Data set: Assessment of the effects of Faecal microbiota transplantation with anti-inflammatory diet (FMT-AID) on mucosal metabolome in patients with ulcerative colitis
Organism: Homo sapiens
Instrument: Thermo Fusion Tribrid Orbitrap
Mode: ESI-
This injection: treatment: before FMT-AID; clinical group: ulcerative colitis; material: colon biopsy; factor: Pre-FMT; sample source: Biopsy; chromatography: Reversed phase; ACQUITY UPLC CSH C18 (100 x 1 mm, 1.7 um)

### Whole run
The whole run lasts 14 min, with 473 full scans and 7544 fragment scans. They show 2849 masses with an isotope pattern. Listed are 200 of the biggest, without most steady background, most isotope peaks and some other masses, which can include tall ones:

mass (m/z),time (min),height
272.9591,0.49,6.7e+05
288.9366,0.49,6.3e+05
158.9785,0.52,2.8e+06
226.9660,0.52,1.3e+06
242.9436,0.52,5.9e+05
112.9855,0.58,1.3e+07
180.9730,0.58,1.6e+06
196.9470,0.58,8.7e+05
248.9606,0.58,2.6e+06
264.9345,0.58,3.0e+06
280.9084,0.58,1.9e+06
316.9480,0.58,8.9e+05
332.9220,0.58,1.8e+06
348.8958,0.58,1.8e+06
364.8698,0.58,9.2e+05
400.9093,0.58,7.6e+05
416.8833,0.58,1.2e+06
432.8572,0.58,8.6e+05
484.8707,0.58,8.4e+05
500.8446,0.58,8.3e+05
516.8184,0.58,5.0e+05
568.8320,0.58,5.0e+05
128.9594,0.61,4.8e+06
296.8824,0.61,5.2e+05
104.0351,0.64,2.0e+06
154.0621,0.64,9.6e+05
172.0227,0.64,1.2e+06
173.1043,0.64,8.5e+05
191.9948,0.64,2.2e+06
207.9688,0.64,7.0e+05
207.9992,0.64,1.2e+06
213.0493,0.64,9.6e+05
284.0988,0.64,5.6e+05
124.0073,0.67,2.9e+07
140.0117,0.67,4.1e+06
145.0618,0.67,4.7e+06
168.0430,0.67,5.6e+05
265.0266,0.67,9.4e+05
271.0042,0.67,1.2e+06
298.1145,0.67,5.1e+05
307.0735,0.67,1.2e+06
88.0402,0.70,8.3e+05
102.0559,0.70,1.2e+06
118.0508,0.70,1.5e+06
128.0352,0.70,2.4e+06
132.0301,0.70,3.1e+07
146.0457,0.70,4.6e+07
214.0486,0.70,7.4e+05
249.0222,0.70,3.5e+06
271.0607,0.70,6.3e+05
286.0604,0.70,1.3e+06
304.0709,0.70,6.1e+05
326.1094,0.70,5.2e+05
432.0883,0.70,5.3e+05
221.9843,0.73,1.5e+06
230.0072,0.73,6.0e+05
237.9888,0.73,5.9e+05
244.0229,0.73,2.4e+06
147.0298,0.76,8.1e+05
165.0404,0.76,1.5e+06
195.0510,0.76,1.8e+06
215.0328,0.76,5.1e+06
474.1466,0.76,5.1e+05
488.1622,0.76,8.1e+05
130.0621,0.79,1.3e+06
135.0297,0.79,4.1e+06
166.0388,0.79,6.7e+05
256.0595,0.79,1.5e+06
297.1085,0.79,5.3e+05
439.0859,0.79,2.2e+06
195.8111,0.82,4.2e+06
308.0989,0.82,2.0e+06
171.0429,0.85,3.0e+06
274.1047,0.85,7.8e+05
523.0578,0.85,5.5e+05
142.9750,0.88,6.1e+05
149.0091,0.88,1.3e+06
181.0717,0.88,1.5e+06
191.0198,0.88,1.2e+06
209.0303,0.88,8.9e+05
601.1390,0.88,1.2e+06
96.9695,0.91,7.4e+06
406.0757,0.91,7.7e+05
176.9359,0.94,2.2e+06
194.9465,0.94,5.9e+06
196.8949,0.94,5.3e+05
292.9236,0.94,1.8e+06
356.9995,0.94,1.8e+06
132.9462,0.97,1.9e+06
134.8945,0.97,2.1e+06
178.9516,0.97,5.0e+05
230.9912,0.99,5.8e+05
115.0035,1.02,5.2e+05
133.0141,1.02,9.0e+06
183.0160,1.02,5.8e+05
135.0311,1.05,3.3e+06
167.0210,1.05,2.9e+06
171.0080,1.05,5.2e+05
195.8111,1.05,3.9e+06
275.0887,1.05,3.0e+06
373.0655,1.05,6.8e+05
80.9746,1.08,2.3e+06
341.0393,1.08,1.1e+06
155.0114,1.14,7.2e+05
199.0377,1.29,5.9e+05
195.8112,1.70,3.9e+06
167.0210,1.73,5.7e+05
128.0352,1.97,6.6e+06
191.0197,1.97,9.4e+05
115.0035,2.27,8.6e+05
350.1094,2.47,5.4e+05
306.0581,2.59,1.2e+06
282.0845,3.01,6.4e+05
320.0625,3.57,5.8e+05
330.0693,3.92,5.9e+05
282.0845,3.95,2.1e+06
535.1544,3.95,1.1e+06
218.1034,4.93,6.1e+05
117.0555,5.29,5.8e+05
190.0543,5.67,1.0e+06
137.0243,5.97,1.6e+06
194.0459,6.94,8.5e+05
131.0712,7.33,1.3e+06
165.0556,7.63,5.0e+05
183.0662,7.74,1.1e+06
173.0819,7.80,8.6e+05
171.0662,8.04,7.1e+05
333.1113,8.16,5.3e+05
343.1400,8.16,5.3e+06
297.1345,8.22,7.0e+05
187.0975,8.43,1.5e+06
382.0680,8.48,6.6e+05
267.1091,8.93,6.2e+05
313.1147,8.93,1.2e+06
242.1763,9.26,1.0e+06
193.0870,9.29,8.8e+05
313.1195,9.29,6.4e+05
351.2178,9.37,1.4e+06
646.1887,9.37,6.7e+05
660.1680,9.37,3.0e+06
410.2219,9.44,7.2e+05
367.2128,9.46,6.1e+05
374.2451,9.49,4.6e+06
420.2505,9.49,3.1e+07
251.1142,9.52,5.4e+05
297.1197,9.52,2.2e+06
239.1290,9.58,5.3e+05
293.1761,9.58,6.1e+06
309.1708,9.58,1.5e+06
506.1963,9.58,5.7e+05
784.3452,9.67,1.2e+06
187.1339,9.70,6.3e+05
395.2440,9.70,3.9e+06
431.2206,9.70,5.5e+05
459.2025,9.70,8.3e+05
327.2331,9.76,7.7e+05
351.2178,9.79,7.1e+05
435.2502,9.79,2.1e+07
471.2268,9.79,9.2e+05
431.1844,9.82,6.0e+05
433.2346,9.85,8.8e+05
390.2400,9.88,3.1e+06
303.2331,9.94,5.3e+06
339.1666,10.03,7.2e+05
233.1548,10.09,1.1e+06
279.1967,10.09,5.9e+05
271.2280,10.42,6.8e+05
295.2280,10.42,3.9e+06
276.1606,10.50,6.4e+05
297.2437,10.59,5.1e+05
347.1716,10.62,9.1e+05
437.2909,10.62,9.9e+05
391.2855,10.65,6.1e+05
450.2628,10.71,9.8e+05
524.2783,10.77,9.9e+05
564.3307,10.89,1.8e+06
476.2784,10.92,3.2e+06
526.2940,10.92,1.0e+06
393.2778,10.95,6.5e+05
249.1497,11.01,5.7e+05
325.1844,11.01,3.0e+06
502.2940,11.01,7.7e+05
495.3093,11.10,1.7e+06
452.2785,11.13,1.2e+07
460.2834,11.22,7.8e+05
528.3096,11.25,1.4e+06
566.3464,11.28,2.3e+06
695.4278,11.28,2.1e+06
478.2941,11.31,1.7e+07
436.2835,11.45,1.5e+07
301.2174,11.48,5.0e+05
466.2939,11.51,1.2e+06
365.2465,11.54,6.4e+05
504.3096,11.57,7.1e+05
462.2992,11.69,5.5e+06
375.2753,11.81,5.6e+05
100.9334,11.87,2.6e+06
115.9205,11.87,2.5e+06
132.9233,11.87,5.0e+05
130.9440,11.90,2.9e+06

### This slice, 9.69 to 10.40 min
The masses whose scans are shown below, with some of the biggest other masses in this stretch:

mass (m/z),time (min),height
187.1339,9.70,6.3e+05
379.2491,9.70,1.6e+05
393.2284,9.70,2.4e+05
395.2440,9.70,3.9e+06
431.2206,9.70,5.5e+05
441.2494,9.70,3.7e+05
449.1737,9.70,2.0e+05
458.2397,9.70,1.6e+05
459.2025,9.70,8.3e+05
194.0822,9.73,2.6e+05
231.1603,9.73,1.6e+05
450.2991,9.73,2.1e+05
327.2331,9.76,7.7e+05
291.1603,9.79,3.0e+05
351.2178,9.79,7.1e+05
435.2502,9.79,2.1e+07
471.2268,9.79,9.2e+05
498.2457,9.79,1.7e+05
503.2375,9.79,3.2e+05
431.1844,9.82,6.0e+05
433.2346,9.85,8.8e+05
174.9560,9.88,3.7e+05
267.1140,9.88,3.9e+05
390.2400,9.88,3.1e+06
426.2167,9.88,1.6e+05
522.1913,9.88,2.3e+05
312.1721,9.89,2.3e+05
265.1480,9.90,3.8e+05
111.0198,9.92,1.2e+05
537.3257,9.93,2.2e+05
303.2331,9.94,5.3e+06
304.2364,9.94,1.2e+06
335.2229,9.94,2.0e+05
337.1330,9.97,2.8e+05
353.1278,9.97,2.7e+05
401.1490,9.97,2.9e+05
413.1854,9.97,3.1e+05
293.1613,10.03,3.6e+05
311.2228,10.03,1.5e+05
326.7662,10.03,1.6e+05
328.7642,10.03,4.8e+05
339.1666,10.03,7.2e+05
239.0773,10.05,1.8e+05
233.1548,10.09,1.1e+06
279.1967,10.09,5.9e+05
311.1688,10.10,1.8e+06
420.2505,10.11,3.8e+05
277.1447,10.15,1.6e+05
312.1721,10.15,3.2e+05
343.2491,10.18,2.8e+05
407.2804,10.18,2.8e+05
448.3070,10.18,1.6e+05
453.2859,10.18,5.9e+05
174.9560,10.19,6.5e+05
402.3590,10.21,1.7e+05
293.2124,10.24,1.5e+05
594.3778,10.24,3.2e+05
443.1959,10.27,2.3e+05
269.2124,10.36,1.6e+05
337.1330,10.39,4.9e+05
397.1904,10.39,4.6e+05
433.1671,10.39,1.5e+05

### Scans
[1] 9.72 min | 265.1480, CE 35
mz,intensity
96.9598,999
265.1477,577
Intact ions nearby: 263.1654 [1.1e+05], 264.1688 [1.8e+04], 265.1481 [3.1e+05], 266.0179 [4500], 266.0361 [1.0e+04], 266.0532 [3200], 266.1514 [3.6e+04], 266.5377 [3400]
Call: Dodecyl sulfate, CCCCCCCCCCCCOS(=O)(=O)O or a close isomer (C12H26O4S, [M-H]-). (p = 0.91).
Annotated peaks: 96.9598 HO4S- (loss of C12H24); 265.1477 C12H25O4S- (precursor)

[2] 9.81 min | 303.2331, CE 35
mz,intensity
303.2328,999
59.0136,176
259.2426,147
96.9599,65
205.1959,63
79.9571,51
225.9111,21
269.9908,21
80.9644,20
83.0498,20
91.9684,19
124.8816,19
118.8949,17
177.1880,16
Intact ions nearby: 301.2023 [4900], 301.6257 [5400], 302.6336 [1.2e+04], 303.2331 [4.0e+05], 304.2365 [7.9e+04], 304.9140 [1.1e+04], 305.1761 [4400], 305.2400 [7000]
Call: C20H31O2-; most likely C20H32O2 as [M-H]-. No structure assigned. A better scan would help confirm this. (p = 0.90).
Annotated peaks: 59.0136 C2H3O2-; 83.0498 C5H7O-; 205.1959 C15H25- (loss of C5H6O2); 259.2426 C19H31- (loss of CO2); 303.2328 C20H31O2- (precursor)

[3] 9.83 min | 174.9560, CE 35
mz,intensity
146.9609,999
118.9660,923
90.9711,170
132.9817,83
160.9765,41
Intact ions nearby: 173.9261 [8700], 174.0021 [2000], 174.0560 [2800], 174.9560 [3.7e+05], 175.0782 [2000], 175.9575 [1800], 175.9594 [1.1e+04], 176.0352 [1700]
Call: Likely calcium adduct ion: CaC3H3O6-. (p = 0.89)

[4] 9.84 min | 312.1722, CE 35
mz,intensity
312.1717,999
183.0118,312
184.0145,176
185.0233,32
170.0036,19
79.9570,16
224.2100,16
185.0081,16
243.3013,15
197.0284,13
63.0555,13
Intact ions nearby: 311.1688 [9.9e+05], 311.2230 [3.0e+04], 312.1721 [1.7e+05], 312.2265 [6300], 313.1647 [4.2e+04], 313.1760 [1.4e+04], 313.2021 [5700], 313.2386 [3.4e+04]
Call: C17H27O3S-; most likely C17H28O3S as [M-H]-. No structure assigned. (p = 0.93) Likely class: Benzene and substituted derivatives. What was isolated is the M+1 isotope of that ion.

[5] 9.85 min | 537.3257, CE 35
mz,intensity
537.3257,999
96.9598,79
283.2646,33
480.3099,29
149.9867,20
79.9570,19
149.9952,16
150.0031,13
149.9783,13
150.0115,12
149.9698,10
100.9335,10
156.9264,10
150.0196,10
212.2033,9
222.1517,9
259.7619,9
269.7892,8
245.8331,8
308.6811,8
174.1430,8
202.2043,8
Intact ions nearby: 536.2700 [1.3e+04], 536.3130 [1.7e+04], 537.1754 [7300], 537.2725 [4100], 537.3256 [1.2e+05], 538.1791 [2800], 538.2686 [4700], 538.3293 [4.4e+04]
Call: C30H49O6S-; most likely C30H50O6S as [M-H]-. No structure assigned. A better scan would help confirm this. (p = 0.88).
Structure candidates for C30H50O6S [M-H]-, most likely first: CC(C)=CC(O)CC(C)C1CCC2(C)C3CCC4C(C)(CO)C(OS(=O)(=O)O)CCC45CC35CCC12C, p=12%; something else, p=88%
Annotated peaks: 96.9598 HO4S-; 283.2646 C18H35O2-; 537.3257 C30H49O6S- (precursor)

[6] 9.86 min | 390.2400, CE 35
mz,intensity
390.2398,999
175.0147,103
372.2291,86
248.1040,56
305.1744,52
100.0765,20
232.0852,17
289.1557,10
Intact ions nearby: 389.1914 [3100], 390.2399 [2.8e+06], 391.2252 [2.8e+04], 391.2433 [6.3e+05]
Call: C21H32N3O4-; most likely C21H33N3O4 as [M-H]-. No structure assigned. (p = 0.91).
Structure candidates for C21H33N3O4 [M-H]-, most likely first: CC(C)(C)C(=O)Nc1cc(NC(=O)C(C)(C)C)c(O)c(NC(=O)C(C)(C)C)c1 (in silico), p=14%; CC(C)(C)NC(=O)c1cc(NC(=O)C(C)(C)C)c(O)c(NC(=O)C(C)(C)C)c1, p=6%; CC(C)(C)NC(=O)c1cc(NC(=O)C(C)(C)C)cc(NC(=O)C(C)(C)C)c1O, p=3%; something else, p=77%
Annotated peaks: 100.0765 C5H10NO-; 232.0852 C12H12N2O3-•; 248.1040 C12H14N3O3- (loss of C9H18O); 289.1557 C16H21N2O3- (loss of C5H11NO); 305.1744 C18H25O4- (loss of C3H7N3); 372.2291 C21H30N3O3- (loss of H2O); 390.2398 C21H32N3O4- (precursor)

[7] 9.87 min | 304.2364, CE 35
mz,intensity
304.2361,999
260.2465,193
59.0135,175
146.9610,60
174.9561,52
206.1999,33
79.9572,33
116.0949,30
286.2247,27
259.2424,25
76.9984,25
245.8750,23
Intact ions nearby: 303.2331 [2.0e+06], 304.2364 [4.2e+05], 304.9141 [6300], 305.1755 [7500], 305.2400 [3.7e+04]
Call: Ion formula C20H31O2-; adduct and structure open. What was isolated is the M+1 isotope of that ion.

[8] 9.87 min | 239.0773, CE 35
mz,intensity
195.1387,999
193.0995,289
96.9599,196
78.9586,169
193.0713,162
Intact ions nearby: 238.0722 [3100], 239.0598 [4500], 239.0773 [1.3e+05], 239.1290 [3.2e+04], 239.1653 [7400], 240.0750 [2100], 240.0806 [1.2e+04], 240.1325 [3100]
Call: Ion formula C8H15O8-; adduct and structure open. Some main peaks are unassigned, so the spectrum may be mixed.

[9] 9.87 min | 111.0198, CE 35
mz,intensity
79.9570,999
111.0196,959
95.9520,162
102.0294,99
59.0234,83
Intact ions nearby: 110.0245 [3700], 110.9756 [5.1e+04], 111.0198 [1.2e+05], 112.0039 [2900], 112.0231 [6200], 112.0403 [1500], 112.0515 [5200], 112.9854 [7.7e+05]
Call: Reads as inorganic or metal-containing ion. (p = 0.65)

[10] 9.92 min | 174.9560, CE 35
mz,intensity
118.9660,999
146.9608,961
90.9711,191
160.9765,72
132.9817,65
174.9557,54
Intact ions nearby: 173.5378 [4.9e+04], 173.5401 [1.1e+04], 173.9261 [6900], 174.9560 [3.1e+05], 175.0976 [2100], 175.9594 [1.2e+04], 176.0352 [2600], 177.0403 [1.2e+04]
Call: Likely calcium adduct ion: CaC3H3O6-. (p = 0.89)

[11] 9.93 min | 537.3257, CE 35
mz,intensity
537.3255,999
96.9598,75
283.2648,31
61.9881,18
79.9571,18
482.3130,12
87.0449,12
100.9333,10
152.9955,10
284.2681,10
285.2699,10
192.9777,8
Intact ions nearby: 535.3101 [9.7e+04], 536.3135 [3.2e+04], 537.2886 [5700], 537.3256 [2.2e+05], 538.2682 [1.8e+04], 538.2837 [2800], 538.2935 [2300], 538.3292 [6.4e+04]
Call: Ion formula C30H49O6S-; adduct and structure open. A better scan would help confirm this.

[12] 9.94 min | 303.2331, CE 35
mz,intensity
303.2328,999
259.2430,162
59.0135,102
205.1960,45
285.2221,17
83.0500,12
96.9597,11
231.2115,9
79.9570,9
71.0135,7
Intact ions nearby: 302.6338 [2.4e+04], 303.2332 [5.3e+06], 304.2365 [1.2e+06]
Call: [M-H]- of FA 20:4, C20H32O2; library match, given at the level the spectrum supports.
Annotated peaks: 59.0135 C2H3O2-; 71.0135 C3H3O2-; 83.0500 C5H7O-; 205.1960 C15H25- (loss of C5H6O2); 231.2115 C17H27- (loss of C3H4O2); 259.2430 C19H31- (loss of CO2); 285.2221 C20H29O- (loss of H2O); 303.2328 C20H31O2- (precursor)

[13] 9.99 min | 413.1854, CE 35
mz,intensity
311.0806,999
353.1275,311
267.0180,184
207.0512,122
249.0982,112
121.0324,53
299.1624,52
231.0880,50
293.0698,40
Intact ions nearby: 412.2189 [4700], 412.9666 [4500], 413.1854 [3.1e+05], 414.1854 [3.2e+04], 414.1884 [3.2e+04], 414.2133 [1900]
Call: Candidate ion formulas, none certain: C17H33O9S- 0.33.

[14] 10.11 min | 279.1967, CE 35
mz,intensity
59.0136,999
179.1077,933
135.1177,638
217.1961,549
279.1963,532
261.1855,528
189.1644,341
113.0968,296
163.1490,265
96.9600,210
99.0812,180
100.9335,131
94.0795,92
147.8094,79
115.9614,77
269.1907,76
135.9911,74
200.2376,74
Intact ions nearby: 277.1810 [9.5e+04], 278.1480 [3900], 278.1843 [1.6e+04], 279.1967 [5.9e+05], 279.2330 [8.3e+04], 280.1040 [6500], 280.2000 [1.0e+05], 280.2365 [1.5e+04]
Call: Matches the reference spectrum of FA 17:3;O: C17H28O3, ion [M-H]-.
Annotated peaks: 59.0136 C2H3O2-; 113.0968 C7H13O- (loss of C10H14O2); 135.1177 C10H15- (loss of C7H12O3); 163.1490 C12H19- (loss of C5H8O3); 179.1077 C11H15O2- (loss of C6H12O); 189.1644 C14H21- (loss of C3H6O3); 217.1961 C16H25- (loss of CH2O3); 261.1855 C17H25O2- (loss of H2O); 279.1963 C17H27O3- (precursor)

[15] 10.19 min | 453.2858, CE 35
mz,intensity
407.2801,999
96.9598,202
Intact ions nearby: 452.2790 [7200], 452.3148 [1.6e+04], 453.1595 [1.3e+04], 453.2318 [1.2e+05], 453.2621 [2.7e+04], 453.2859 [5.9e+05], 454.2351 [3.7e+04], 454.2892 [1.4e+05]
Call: Ion formula C25H41O7-; adduct and structure open. (p = 0.99). Likely class: Steroids and steroid derivatives.
Annotated peaks: 407.2801 C24H39O5- (loss of CH2O2)

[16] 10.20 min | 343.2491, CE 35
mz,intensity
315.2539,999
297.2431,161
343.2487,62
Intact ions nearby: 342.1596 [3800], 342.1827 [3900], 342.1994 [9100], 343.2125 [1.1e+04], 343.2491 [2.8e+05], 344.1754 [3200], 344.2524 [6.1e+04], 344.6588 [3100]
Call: Ion formula C19H35O5-; adduct and structure open. (p = 1.00).
Annotated peaks: 297.2431 C18H33O3- (loss of CH2O2); 315.2539 C18H35O4- (loss of CO); 343.2487 C19H35O5- (precursor)

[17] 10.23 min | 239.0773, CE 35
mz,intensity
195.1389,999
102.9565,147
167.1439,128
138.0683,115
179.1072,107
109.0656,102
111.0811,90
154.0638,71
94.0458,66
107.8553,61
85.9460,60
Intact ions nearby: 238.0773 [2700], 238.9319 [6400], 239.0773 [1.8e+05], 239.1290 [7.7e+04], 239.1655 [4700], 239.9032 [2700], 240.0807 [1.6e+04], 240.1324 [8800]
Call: Ion formula C8H15O8-; adduct and structure open. Some main peaks are unassigned, so the spectrum may be mixed.

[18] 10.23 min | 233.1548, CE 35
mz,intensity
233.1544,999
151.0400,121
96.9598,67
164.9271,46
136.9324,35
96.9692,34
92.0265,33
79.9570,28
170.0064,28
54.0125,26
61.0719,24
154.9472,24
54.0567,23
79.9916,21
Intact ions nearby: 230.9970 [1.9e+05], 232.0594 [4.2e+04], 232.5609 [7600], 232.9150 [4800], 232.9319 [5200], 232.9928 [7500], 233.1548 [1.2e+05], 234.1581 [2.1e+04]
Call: Best ion formula, uncertain: C15H21O2-. A better scan would help confirm this.

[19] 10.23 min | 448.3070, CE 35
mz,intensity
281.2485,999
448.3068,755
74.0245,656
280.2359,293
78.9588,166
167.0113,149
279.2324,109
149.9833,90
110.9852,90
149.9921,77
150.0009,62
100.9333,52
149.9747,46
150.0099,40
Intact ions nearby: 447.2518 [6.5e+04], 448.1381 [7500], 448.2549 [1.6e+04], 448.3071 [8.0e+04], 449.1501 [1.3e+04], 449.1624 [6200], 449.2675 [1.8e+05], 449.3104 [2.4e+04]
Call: C26H42NO5-; most likely C26H43NO5 as [M-H]-. No structure assigned. (p = 0.96). Likely class: Steroids and steroid derivatives.
Structure candidates for C26H43NO5 [M-H]-, most likely first: glycodeoxycholic acid, CC(CCC(=O)NCC(=O)O)C1CCC2C3CCC4CC(O)CCC4(C)C3CC(O)C12C, p=22%; Glycohyodeoxycholic acid, CC(CCC(=O)NCC(=O)O)C1CCC2C3CC(O)C4CC(O)CCC4(C)C3CCC12C, p=19%; Glycoursodeoxycholic acid, CC(CCC(=O)NCC(=O)O)C1CCC2C3C(O)CC4CC(O)CCC4(C)C3CCC12C, p=16%; CC(CCC(=O)O)C1CCC2C3C(O)CC4CC(OC(=O)CN)CCC4(C)C3CCC12C, p=5%; something else, p=38%
Annotated peaks: 74.0245 C2H4NO2-; 279.2324 C18H31O2- (loss of C8H11NO3); 281.2485 C18H33O2- (loss of C8H9NO3); 448.3068 C26H42NO5- (precursor)

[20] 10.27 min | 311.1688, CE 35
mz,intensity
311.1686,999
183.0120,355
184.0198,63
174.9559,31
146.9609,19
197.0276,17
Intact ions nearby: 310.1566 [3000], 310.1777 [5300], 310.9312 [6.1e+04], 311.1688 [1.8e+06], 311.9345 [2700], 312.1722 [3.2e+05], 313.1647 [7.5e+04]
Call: C17H27O3S-; most likely C17H28O3S as [M-H]-. No structure assigned. (p = 0.99). Likely class: Benzene and substituted derivatives.
Structure candidates for C17H28O3S [M-H]-, most likely first: 4-undecan-3-ylbenzenesulfonic acid, CCCCCCCCC(CC)c1ccc(S(=O)(=O)O)cc1, p=13%; 4-undecan-6-ylbenzenesulfonic acid, CCCCCC(CCCCC)c1ccc(S(=O)(=O)O)cc1, p=11%; C11-LAS, CCCCCCC(CCCC)c1ccc(S(=O)(=O)O)cc1, p=7%; 4-undecan-2-ylbenzenesulfonic acid, CCCCCCCCCC(C)c1ccc(S(=O)(=O)O)cc1, p=7%; something else, p=62%
Annotated peaks: 183.0120 C8H7O3S- (loss of C9H20); 184.0198 C8H8O3S-•; 197.0276 C9H9O3S- (loss of C8H18); 311.1686 C17H27O3S- (precursor)

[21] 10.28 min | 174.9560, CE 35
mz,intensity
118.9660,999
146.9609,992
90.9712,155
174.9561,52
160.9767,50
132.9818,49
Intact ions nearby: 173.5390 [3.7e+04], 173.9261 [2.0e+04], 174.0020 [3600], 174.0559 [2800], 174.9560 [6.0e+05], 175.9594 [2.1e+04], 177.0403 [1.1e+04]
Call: Likely calcium adduct ion: CaC3H3O6-. (p = 0.89)

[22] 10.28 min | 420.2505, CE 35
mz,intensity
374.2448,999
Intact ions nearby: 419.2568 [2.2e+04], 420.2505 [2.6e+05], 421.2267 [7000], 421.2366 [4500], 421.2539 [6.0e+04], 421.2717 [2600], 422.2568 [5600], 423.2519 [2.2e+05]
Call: Best ion formula, uncertain: C22H34N3O5-. (p = 0.56).
Annotated peaks: 374.2448 C21H32N3O3- (loss of CH2O2)

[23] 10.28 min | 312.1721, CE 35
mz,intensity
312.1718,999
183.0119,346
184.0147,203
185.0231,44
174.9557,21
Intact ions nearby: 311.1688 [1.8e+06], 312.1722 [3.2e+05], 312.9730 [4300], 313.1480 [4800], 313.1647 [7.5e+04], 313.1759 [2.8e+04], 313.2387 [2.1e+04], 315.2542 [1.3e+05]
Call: C17H27O3S-; most likely C17H28O3S as [M-H]-. No structure assigned. (p = 0.93) Likely class: Benzene and substituted derivatives. What was isolated is the M+1 isotope of that ion.

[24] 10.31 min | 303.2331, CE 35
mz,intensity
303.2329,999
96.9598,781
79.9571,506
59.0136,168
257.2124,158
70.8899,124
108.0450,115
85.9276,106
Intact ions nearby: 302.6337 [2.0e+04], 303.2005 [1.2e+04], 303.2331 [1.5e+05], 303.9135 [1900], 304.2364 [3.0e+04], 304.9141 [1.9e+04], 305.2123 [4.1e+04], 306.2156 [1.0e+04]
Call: Best ion formula, uncertain: C20H31O2-. Some main peaks are unassigned, so the spectrum may be mixed.

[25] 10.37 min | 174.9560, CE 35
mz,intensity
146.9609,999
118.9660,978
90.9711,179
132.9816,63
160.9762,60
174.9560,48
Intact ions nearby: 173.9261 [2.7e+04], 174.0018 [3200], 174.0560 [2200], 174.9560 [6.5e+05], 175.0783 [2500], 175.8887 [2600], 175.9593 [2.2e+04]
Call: Likely calcium adduct ion: CaC3H3O6-. (p = 0.89)

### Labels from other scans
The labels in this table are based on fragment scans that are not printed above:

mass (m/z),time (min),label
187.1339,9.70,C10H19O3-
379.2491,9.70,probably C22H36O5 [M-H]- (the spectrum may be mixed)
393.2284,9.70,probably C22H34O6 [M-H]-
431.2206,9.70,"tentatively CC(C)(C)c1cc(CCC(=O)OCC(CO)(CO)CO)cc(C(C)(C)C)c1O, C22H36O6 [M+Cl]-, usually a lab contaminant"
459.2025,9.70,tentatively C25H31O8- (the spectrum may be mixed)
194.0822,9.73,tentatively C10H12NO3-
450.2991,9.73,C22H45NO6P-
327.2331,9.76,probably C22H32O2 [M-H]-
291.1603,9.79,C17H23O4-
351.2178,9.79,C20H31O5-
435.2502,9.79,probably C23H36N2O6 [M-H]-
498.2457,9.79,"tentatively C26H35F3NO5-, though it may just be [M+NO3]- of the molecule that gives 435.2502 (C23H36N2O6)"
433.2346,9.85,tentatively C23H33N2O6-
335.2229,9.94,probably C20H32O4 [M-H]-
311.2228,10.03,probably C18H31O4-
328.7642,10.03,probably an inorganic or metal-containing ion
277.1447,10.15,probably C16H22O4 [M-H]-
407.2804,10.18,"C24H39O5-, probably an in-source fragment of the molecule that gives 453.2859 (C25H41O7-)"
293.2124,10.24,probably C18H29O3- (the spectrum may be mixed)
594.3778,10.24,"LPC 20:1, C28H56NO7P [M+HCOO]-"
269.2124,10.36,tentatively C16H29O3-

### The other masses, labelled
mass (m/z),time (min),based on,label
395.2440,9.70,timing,"probably [M-H]- of the molecule that gives 431.2206 (C22H36O6), usually a lab contaminant"
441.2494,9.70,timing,"probably [M+HCOO]- of the molecule that gives 431.2206 (C22H36O6), usually a lab contaminant"
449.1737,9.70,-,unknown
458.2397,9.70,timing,"probably [M+NO3]- of the molecule that gives 431.2206 (C22H36O6), usually a lab contaminant"
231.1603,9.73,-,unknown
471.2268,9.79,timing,probably [M+Cl]- of the molecule that gives 435.2502 (C23H36N2O6)
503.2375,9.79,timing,probably [M-H+HCOONa]- of the molecule that gives 435.2502 (C23H36N2O6)
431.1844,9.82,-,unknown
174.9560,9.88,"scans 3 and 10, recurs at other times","probably a calcium adduct ion (perhaps background, or a peak's tail)"
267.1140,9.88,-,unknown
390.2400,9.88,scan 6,probably C21H33N3O4 [M-H]-
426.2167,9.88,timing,probably [M+Cl]- of the molecule that gives 390.2400 (C21H33N3O4)
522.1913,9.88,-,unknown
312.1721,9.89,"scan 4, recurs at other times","perhaps an isotope peak of C17H27O3S- (perhaps background, or a peak's tail)"
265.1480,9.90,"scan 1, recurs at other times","Dodecyl sulfate or an isomer, C12H26O4S [M-H]-, usually a lab contaminant (perhaps background, or a peak's tail)"
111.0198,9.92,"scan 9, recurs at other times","probably an inorganic or metal-containing ion (perhaps background, or a peak's tail)"
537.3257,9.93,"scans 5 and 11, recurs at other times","probably C30H50O6S [M-H]- (perhaps background, or a peak's tail)"
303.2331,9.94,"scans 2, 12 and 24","putatively FA 20:4, C20H32O2 [M-H]-"
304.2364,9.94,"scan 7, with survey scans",probably an isotope peak of 303.2331
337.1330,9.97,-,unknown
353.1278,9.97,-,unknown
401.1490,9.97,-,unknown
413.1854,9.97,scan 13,unknown
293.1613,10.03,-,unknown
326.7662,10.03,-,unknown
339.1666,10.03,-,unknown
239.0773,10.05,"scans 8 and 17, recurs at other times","probably C8H15O8- (the spectrum may be mixed) (perhaps background, or a peak's tail)"
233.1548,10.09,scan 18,tentatively C15H21O2-
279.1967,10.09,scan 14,"putatively FA 17:3;O, C17H28O3 [M-H]-"
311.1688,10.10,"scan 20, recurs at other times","probably C17H28O3S [M-H]- (perhaps background, or a peak's tail)"
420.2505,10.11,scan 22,tentatively C22H34N3O5-
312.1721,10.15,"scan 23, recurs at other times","perhaps an isotope peak of C17H27O3S- (perhaps background, or a peak's tail)"
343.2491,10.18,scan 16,C19H35O5-
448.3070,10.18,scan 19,probably C26H43NO5 [M-H]-
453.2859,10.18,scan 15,C25H41O7-
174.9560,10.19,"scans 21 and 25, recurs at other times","probably a calcium adduct ion (perhaps background, or a peak's tail)"
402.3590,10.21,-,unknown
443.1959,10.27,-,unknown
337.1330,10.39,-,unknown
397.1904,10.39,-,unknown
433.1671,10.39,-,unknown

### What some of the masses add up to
- At 9.70 min, 4 masses probably come from one molecule, tentatively CC(C)(C)c1cc(CCC(=O)OCC(CO)(CO)CO)cc(C(C)(C)C)c1O (C22H36O6), usually a lab contaminant: 431.2206 [M+Cl]-, 395.2440 [M-H]-, 441.2494 [M+HCOO]- and 458.2397 [M+NO3]-.
- At 9.79 min, 3 masses probably come from one molecule, C23H36N2O6: 435.2502 [M-H]-, 471.2268 [M+Cl]- and 503.2375 [M-H+HCOONa]-.
- At 9.88 min, 2 masses probably come from one molecule, C21H33N3O4: 390.2400 [M-H]- and 426.2167 [M+Cl]-.